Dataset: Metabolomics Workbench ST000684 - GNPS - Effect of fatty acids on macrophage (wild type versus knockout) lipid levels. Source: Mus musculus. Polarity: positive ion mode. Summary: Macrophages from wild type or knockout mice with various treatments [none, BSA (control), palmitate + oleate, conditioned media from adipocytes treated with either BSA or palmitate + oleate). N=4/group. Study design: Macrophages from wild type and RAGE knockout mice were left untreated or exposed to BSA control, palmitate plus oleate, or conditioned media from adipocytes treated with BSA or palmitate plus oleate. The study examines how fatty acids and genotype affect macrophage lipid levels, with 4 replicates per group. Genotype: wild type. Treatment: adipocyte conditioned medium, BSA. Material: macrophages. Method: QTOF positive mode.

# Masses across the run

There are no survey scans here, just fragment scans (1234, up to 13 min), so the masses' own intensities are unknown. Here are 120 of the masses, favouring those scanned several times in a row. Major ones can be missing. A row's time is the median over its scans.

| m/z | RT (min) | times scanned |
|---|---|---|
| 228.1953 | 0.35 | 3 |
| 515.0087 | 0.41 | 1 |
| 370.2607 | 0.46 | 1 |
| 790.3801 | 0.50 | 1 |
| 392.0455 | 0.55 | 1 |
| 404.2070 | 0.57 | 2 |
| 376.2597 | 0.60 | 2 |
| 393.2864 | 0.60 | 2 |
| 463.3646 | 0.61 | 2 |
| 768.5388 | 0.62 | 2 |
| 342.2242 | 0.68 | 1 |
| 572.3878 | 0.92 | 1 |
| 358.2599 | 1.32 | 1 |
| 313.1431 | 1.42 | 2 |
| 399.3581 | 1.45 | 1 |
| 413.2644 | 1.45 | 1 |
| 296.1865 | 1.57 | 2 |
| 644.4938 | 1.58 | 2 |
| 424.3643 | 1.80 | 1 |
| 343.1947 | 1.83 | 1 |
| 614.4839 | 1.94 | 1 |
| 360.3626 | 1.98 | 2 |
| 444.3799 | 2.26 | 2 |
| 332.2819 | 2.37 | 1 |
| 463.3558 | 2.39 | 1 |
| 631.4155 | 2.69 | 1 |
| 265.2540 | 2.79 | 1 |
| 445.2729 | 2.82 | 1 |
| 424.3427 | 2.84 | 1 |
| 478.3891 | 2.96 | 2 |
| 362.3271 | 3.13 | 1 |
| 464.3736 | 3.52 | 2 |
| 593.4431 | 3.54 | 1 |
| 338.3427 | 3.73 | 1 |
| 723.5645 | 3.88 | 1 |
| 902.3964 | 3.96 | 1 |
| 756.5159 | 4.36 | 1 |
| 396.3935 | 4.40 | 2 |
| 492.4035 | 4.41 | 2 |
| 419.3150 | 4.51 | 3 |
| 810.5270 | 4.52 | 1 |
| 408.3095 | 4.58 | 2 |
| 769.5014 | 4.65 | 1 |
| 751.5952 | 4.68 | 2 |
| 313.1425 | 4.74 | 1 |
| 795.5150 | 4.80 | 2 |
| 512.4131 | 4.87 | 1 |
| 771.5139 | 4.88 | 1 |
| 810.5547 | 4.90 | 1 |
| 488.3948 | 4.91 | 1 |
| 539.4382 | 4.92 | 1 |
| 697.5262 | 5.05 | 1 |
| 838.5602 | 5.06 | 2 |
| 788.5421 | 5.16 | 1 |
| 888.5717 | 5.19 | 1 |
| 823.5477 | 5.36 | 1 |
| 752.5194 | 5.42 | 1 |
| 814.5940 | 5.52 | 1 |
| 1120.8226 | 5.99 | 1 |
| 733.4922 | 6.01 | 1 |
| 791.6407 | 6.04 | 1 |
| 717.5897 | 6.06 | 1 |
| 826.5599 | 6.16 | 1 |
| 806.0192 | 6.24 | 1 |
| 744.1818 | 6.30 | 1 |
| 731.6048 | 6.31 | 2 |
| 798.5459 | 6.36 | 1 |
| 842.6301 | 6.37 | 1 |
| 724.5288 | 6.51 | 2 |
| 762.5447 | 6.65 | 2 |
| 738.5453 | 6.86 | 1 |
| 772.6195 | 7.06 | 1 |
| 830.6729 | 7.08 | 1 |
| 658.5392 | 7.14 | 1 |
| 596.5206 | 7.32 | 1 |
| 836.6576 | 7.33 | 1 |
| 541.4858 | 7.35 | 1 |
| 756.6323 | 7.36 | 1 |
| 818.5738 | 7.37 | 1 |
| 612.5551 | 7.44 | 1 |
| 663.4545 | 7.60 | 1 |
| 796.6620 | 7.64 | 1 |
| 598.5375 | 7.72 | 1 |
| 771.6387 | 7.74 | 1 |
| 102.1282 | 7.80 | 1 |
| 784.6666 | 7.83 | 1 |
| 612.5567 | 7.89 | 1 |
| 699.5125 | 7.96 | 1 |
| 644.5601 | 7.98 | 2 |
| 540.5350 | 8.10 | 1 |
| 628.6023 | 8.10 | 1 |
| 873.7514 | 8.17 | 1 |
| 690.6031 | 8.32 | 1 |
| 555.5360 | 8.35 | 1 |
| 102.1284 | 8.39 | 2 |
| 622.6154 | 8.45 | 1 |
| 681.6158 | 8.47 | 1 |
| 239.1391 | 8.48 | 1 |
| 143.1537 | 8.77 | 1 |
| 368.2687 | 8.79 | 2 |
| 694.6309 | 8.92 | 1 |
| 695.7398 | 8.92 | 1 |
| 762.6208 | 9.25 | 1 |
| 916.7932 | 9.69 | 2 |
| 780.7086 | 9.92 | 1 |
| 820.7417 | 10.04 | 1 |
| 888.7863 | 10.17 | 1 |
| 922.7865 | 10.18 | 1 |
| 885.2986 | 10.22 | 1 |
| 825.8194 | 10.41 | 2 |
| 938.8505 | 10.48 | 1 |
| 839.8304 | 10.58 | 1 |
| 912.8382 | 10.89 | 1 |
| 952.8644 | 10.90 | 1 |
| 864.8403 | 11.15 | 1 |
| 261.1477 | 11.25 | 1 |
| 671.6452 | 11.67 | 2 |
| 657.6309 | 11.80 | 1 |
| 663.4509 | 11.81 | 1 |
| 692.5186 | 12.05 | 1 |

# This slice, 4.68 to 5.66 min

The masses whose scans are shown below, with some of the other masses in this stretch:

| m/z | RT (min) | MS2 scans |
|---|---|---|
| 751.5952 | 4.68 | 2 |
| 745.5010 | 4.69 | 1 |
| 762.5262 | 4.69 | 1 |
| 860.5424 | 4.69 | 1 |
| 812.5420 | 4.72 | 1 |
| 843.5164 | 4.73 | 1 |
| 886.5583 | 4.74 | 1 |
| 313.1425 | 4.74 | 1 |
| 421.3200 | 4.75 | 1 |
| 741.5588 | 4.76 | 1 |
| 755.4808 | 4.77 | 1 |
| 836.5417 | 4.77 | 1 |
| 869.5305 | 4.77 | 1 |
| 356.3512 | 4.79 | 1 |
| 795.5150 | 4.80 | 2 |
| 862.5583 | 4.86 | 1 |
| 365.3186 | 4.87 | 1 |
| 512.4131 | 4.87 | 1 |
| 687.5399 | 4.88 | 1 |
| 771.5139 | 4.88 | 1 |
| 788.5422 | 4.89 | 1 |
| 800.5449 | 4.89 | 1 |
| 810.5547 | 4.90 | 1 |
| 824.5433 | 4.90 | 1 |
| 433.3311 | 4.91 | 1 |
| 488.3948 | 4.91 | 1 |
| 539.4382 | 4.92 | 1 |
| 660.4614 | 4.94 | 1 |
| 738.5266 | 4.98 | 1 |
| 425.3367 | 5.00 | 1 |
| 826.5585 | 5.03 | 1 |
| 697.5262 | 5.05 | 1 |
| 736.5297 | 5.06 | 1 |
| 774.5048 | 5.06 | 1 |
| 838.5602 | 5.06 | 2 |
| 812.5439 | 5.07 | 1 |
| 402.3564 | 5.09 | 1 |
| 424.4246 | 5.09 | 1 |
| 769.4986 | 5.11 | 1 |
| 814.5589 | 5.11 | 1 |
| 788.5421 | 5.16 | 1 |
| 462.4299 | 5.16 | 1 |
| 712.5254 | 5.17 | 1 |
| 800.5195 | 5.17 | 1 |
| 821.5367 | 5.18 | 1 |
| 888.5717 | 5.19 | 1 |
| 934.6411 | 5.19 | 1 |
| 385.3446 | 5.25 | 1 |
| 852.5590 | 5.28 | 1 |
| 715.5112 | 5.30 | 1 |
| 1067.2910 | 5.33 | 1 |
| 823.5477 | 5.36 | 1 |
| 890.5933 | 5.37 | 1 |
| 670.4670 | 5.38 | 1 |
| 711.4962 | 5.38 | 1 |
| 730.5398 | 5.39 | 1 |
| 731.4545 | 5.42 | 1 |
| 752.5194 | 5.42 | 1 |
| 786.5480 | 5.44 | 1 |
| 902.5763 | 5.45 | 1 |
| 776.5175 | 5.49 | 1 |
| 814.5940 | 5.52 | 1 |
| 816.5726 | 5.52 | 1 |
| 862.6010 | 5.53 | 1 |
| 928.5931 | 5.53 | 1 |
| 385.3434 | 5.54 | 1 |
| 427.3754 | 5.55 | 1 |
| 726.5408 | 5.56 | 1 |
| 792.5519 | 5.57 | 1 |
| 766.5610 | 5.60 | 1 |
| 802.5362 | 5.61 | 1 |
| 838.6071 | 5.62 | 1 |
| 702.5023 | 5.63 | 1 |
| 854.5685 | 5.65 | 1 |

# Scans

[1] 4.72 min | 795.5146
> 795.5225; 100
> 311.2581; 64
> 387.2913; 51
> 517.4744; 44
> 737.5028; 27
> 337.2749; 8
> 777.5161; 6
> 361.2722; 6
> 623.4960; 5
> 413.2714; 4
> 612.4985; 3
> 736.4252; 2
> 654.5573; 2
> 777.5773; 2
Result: Ion C44H76O10P+, likely [M+H]+ of C44H75O10P; structure open. Likely class: Glycerophospholipids.
Peaks: 311.2581 C19H35O3+; 337.2749 C21H37O3+; 361.2722 C23H37O3+; 387.2913 C25H39O3+; 795.5225 C44H76O10P+ (precursor)

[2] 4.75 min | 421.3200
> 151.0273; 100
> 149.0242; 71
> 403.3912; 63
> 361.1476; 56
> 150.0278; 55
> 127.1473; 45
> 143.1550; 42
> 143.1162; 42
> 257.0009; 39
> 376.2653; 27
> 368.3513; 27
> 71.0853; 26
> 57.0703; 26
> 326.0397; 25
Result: By mass alone: 143.1550 C8H19N2+, 127.1473 C9H19+, 71.0853 C5H11+, 57.0703 C4H9+.

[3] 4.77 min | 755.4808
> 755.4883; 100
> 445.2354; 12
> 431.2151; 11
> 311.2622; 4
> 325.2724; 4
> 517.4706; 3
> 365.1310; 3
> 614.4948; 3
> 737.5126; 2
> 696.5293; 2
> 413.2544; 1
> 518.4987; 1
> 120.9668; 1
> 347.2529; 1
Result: Tentative composition C39H73NaO10P+. Another ion of the same compound would help confirm this.
Peaks: 347.2529 C20H36NaO3+; 413.2544 C22H37O7+; 431.2151 C19H37NaO7P+; 755.4883 C39H73NaO10P+ (precursor)

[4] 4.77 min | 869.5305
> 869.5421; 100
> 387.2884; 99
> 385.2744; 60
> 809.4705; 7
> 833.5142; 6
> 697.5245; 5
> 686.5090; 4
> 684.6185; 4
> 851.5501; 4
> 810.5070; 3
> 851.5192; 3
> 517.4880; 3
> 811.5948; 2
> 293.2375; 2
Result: Tentative composition C50H78O10P+.
Peaks: 385.2744 C25H37O3+; 387.2884 C25H39O3+; 809.4705 C47H70O9P+ (C3H8O lost); 833.5142 C50H74O8P+ (2 H2O lost); 869.5421 C50H78O10P+ (precursor)

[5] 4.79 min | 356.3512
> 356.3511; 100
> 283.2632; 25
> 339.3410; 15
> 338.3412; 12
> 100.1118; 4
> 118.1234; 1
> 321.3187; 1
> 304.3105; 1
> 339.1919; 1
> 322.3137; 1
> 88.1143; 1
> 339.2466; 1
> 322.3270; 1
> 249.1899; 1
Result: Composition C22H46NO2+; not identified further.
Peaks: 100.1118 C6H14N+; 118.1234 C6H16NO+; 283.2632 C18H35O2+ (C4H11N lost); 338.3412 C22H44NO+ (H2O lost); 356.3511 C22H46NO2+ (precursor)
Structure candidates for C22H45NO2 [M+H]+, most likely first: 2-(diethylamino)ethyl hexadecanoate, CCCCCCCCCCCCCCCC(=O)OCCN(CC)CC, p=10%; something else, p=90%

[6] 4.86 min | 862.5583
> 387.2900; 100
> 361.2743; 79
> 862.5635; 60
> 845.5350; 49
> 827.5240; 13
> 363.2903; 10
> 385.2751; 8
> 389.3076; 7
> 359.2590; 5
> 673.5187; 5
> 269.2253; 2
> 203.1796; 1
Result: Ion C48H81NO10P+, likely [M+NH4]+ of C48H77O10P; structure open. Likely class: Glycerophospholipids.
Peaks: 359.2590 C23H35O3+; 361.2743 C23H37O3+; 363.2903 C23H39O3+; 385.2751 C25H37O3+; 387.2900 C25H39O3+; 827.5240 C48H76O9P+ (H2O + NH3 lost); 845.5350 C48H78O10P+ (NH3 lost); 862.5635 C48H81NO10P+ (precursor)

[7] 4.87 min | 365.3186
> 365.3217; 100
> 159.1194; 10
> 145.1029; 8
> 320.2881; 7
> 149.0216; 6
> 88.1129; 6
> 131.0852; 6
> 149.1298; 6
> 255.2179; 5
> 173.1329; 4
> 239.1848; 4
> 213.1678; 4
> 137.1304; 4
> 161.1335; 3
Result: By mass alone: 173.1329 C13H17+, 161.1335 C12H17+, 131.0852 C10H11+, 88.1129 C5H14N+.

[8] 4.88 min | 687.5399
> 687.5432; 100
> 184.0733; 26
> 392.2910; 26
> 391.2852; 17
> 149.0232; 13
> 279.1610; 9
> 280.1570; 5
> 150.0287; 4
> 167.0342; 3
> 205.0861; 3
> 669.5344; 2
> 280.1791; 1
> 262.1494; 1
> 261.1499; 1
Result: Ion C38H76N2O6P+, likely [M+H]+ of C38H75N2O6P; structure open. Likely class: Sphingolipids.
Peaks: 149.0232 C8H5O3+; 184.0733 C5H15NO4P+; 205.0861 C12H13O3+; 392.2910 C20H43NO4P+; 669.5344 C38H74N2O5P+ (H2O lost); 687.5432 C38H76N2O6P+ (precursor)

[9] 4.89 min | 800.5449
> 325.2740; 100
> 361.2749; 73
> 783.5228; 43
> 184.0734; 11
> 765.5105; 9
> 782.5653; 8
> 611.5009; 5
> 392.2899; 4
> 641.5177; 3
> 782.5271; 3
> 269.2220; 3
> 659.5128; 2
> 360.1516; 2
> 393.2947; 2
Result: Tentative composition C43H79NO10P+.
Peaks: 184.0734 C5H15NO4P+; 325.2740 C20H37O3+; 361.2749 C23H37O3+; 392.2899 C20H43NO4P+; 765.5105 C43H74O9P+ (H2O + NH3 lost)

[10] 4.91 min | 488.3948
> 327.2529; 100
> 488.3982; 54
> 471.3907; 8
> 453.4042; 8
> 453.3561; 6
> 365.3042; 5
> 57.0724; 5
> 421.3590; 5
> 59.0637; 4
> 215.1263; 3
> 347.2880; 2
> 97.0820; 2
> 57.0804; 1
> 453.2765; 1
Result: Ion C27H54NO6+, likely [M+NH4]+ of C27H50O6; structure open. Likely class: Glycerolipids.
Peaks: 327.2529 C19H35O4+; 453.3561 C27H49O5+ (H2O + NH3 lost); 488.3982 C27H54NO6+ (precursor)

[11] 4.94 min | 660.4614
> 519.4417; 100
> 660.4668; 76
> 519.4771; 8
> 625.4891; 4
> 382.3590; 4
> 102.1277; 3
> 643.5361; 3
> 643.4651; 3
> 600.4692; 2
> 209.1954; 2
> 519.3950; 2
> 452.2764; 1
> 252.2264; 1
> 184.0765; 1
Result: [M+H]+ of PE 30:2, C35H66NO8P (rule-based lipid annotation). Sum composition; the individual chains are not resolved.
Peaks: 519.4417 C33H59O4+; 519.4771 C34H63O3+; 660.4668 C35H67NO8P+ (precursor)

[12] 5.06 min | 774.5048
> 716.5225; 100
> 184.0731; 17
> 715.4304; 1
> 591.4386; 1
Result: Tentative composition C44H73NO8P+.

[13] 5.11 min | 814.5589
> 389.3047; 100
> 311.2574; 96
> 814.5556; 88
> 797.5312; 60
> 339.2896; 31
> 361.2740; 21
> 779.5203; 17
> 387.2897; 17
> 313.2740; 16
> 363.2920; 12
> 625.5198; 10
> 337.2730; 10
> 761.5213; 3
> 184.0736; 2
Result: Ion C44H81NO10P+, likely [M+NH4]+ of C44H77O10P; structure open. Likely class: Glycerophospholipids.
Peaks: 311.2574 C19H35O3+; 313.2740 C19H37O3+; 337.2730 C21H37O3+; 339.2896 C21H39O3+; 361.2740 C23H37O3+; 387.2897 C25H39O3+; 389.3047 C25H41O3+; 779.5203 C44H76O9P+ (H2O + NH3 lost); 797.5312 C44H78O10P+ (NH3 lost); 814.5556 C44H81NO10P+ (precursor)

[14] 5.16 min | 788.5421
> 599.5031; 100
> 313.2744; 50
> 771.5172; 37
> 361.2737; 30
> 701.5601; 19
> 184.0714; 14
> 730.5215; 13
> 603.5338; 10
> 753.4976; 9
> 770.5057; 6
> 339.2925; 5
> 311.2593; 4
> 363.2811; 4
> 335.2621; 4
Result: Level 3: PG 36:4 | C42H75O10P | [M+NH4]+. Only the total of carbons and double bonds is known.
Peaks: 311.2593 C19H35O3+; 313.2744 C19H37O3+; 361.2737 C23H37O3+; 599.5031 C39H67O4+; 603.5338 C39H71O4+; 771.5172 C42H76O10P+ (NH3 lost)

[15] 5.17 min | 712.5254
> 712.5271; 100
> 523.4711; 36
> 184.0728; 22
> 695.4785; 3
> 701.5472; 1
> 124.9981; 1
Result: ether phosphatidylcholine; PC O-32:4; C40H74NO7P; [M+H]+. Sum composition; the individual chains are not resolved.
Peaks: 184.0728 C5H15NO4P+; 523.4711 C33H63O4+; 712.5271 C40H75NO7P+ (precursor)

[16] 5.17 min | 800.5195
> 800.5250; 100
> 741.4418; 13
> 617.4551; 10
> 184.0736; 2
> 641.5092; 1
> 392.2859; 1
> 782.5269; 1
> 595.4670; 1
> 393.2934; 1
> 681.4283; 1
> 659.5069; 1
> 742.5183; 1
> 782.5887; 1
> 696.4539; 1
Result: A weak lead: PC 36:6, C44H76NO8P, [M+Na]+.
Peaks: 741.4418 C41H67NaO8P+ (C3H9N lost); 800.5250 C44H76NNaO8P+ (precursor)

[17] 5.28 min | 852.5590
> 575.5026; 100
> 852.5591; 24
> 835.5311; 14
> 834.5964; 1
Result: Ion C43H83NO13P+, likely [M+NH4]+ of C43H79O13P; structure open. Likely class: Glycerophospholipids.
Peaks: 575.5026 C37H67O4+; 835.5311 C43H80O13P+ (NH3 lost); 852.5591 C43H83NO13P+ (precursor)

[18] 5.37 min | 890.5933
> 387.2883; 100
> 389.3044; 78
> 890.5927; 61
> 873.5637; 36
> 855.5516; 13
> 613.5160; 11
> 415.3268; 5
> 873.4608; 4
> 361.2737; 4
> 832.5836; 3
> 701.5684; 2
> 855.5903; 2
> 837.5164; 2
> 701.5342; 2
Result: Ion C50H85NO10P+, likely [M+NH4]+ of C50H81O10P; structure open. Likely class: Glycerophospholipids.
Peaks: 387.2883 C25H39O3+; 389.3044 C25H41O3+; 613.5160 C40H69O4+; 855.5516 C50H80O9P+ (H2O + NH3 lost); 873.5637 C50H82O10P+ (NH3 lost); 890.5927 C50H85NO10P+ (precursor)

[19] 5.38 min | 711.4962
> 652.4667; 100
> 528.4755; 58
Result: Tentative composition C42H67N2O7+. Another ion of the same compound would help confirm this.
Peaks: 528.4755 C35H62NO2+; 652.4667 C41H64O6+•

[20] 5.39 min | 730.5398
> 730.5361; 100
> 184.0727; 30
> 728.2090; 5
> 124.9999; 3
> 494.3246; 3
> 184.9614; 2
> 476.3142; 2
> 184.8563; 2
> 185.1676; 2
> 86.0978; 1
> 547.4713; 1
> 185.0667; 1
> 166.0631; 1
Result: Lipid: PC 32:2 (C40H76NO8P, [M+H]+).
Peaks: 124.9999 C2H6O4P+; 184.0727 C5H15NO4P+; 476.3142 C24H47NO6P+; 494.3246 C24H49NO7P+; 730.5361 C40H77NO8P+ (precursor)

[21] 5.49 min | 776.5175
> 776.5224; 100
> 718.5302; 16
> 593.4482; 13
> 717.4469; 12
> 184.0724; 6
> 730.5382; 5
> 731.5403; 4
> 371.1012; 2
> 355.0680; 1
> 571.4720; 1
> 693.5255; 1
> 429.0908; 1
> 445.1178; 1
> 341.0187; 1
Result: Tentative composition C42H76NNaO8P+. Likely class: Glycerophospholipids. This scan alone may not settle the call.
Peaks: 717.4469 C39H67NaO8P+ (C3H9N lost); 776.5224 C42H76NNaO8P+ (precursor)

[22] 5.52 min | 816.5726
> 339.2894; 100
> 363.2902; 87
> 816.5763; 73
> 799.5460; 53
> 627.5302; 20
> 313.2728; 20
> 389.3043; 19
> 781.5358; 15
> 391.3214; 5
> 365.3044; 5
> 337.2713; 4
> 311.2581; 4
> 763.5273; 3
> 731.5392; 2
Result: Ion C44H83NO10P+, likely [M+NH4]+ of C44H79O10P; structure open. Likely class: Glycerophospholipids.
Peaks: 311.2581 C19H35O3+; 313.2728 C19H37O3+; 337.2713 C21H37O3+; 339.2894 C21H39O3+; 363.2902 C23H39O3+; 365.3044 C23H41O3+; 389.3043 C25H41O3+; 391.3214 C25H43O3+; 781.5358 C44H78O9P+ (H2O + NH3 lost); 799.5460 C44H80O10P+ (NH3 lost); 816.5763 C44H83NO10P+ (precursor)

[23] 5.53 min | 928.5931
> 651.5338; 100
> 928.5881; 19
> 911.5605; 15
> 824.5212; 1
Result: Likely the lipid PI 40:6 (C49H83O13P, [M+NH4]+).
Peaks: 911.5605 C49H84O13P+ (NH3 lost); 928.5881 C49H87NO13P+ (precursor)

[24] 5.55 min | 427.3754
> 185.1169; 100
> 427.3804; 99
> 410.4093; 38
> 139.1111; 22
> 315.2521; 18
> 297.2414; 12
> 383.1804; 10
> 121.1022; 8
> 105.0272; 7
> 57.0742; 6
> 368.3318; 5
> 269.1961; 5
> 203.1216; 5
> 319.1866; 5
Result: Ion C26H51O4+, likely [M+H]+ of C26H50O4; structure open. Likely class: Fatty Acyls. This scan alone may not settle the call.
Peaks: 121.1022 C9H13+; 139.1111 C9H15O+; 185.1169 C10H17O3+; 297.2414 C18H33O3+; 315.2521 C18H35O4+; 427.3804 C26H51O4+ (precursor)
Structure candidates for C26H50O4 [M+H]+, most likely first: bis (2ethylhexyl) sebacate, CCCCC(CC)COC(=O)CCCCCCCCC(=O)OCC(CC)CCCC, p=6%; Dioctyl sebacate, CCCCCCCCOC(=O)CCCCCCCCC(=O)OCCCCCCCC, p=5%; something else, p=89%

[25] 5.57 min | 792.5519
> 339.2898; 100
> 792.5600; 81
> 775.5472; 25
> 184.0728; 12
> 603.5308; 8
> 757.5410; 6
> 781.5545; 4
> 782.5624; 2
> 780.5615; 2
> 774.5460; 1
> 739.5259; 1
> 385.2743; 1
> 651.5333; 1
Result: Ion C45H79NO8P+, likely [M+H]+ of C45H78NO8P; structure open. Likely class: Glycerophospholipids. This scan alone may not settle the call.
Peaks: 184.0728 C5H15NO4P+; 339.2898 C21H39O3+; 603.5308 C39H71O4+; 775.5472 C45H78NO7P+•; 792.5600 C45H79NO8P+ (precursor)

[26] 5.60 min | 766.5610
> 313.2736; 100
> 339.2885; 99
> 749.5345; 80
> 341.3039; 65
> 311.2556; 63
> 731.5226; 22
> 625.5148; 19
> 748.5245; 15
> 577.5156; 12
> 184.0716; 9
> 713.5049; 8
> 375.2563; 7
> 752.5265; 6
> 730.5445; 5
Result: Ion C40H81NO10P+, likely [M+NH4]+ of C40H77O10P; structure open. Likely class: Glycerophospholipids.
Peaks: 311.2556 C19H35O3+; 313.2736 C19H37O3+; 339.2885 C21H39O3+; 341.3039 C21H41O3+; 577.5156 C37H69O4+; 625.5148 C34H74O7P+; 731.5226 C40H76O9P+ (H2O + NH3 lost); 749.5345 C40H78O10P+ (NH3 lost)

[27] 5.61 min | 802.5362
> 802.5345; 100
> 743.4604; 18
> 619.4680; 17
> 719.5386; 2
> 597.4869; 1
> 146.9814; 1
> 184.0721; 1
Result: Likely the lipid PC 36:5 (C44H78NO8P, [M+Na]+).
Peaks: 146.9814 C2H5NaO4P+; 743.4604 C41H69NaO8P+ (C3H9N lost); 802.5345 C44H78NNaO8P+ (precursor)

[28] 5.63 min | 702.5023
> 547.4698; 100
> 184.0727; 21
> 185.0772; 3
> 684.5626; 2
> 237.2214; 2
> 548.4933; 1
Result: Ion C38H73NO8P+, likely [M+H]+ of C38H72NO8P; structure open. Likely class: Glycerophospholipids.
Peaks: 184.0727 C5H15NO4P+; 547.4698 C35H63O4+
Structure candidates for C38H72NO8P [M+H]+, most likely first: CCCCCCC=CCCCCCCCC(=O)OCC(COP(=O)(O)OCCNC)OC(=O)CCCCCCCC=CCCCCCC, p=46%; something else, p=54%

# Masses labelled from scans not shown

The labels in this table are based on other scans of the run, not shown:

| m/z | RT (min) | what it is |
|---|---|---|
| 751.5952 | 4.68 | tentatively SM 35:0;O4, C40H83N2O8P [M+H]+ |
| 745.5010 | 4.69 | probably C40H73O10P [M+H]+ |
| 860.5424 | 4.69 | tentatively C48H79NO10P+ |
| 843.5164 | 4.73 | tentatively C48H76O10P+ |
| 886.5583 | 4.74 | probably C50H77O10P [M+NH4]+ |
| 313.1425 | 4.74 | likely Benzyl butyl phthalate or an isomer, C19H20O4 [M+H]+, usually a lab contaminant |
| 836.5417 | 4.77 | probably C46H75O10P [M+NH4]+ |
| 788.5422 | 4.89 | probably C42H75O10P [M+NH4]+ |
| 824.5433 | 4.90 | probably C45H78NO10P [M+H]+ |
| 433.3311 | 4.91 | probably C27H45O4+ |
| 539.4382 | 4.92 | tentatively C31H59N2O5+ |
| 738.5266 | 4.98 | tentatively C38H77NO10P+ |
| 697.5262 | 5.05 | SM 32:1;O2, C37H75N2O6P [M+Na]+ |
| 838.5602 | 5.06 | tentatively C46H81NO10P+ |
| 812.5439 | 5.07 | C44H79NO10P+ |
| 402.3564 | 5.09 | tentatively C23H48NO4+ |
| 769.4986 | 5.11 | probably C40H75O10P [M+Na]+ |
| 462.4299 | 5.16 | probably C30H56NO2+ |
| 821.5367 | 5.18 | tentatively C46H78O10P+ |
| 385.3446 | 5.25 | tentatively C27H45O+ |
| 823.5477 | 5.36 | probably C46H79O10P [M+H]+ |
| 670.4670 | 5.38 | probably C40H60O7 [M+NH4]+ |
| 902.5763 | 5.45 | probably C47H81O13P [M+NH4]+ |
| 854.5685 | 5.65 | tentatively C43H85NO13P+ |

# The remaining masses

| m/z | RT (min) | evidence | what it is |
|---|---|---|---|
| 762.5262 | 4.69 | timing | probably [M+NH4]+ of the molecule that gives 745.5010 (C40H73O10P) |
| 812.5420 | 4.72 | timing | probably [M+NH4]+ of the molecule that gives 795.5150 (C44H75O10P) |
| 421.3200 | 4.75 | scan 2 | unknown |
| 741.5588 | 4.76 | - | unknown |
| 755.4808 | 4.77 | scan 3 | tentatively C39H73NaO10P+ |
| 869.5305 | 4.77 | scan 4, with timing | probably [M+H]+ of the molecule that gives 886.5583 (C50H77O10P) |
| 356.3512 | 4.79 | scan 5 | C22H46NO2+ |
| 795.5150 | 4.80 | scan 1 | probably C44H75O10P [M+H]+ |
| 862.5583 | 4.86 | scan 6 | probably C48H77O10P [M+NH4]+ |
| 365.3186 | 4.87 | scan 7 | unknown |
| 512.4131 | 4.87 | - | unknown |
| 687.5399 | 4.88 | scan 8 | probably C38H75N2O6P [M+H]+ |
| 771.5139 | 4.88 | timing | probably [M+H]+ of the molecule that gives 788.5422 (C42H75O10P) |
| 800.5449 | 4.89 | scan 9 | tentatively C43H79NO10P+ |
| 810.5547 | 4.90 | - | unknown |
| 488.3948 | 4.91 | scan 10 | probably C27H50O6 [M+NH4]+ |
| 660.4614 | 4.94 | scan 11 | PE 30:2, C35H66NO8P [M+H]+ |
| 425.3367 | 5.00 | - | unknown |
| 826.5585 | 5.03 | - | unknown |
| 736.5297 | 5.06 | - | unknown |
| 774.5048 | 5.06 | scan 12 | tentatively C44H73NO8P+ |
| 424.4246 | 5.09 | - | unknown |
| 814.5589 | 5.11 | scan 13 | probably C44H77O10P [M+NH4]+ |
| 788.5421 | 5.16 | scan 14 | PG 36:4 or its isomer BMP, C42H75O10P [M+NH4]+ |
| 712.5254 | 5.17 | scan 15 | PC O-32:4, C40H74NO7P [M+H]+ |
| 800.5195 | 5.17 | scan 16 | tentatively PC 36:6, C44H76NO8P [M+Na]+ |
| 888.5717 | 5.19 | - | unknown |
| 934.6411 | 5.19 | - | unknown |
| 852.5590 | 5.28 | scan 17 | probably C43H79O13P [M+NH4]+ |
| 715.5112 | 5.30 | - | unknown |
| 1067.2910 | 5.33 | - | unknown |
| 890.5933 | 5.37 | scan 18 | probably C50H81O10P [M+NH4]+ |
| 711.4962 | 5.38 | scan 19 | tentatively C42H67N2O7+ |
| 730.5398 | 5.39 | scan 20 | PC 32:2, C40H76NO8P [M+H]+ |
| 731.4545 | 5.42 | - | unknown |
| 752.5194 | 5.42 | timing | probably [M+Na]+ of the molecule that gives 730.5398 (PC 32:2) |
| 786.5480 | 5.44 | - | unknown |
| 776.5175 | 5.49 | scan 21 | tentatively C42H76NNaO8P+ |
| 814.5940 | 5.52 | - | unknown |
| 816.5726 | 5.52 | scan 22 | probably C44H79O10P [M+NH4]+ |
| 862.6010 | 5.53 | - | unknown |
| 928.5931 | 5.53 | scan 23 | likely PI 40:6, C49H83O13P [M+NH4]+ |
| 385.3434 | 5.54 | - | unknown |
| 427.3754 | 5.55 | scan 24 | probably C26H50O4 [M+H]+ |
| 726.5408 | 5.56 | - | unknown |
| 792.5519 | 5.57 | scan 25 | probably C45H78NO8P [M+H]+ |
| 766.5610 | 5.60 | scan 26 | probably C40H77O10P [M+NH4]+ |
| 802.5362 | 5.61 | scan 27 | likely PC 36:5, C44H78NO8P [M+Na]+ |
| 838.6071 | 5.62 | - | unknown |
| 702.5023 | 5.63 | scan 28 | probably C38H72NO8P [M+H]+ |

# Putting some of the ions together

- At 4.69 min, 2 masses probably come from one molecule, C40H73O10P: 745.5010 [M+H]+ and 762.5262 [M+NH4]+.
- At 4.74 min, 2 masses probably come from one molecule, C50H77O10P: 886.5583 [M+NH4]+ and 869.5305 [M+H]+.
- At 4.80 min, 2 masses probably come from one molecule, C44H75O10P: 795.5150 [M+H]+ and 812.5420 [M+NH4]+.
- At 4.89 min, 2 masses probably come from one molecule, C42H75O10P: 788.5422 [M+NH4]+ and 771.5139 [M+H]+.
- At 5.39 min, 2 masses probably come from one molecule, PC 32:2 (C40H76NO8P): 730.5398 [M+H]+ and 752.5194 [M+Na]+.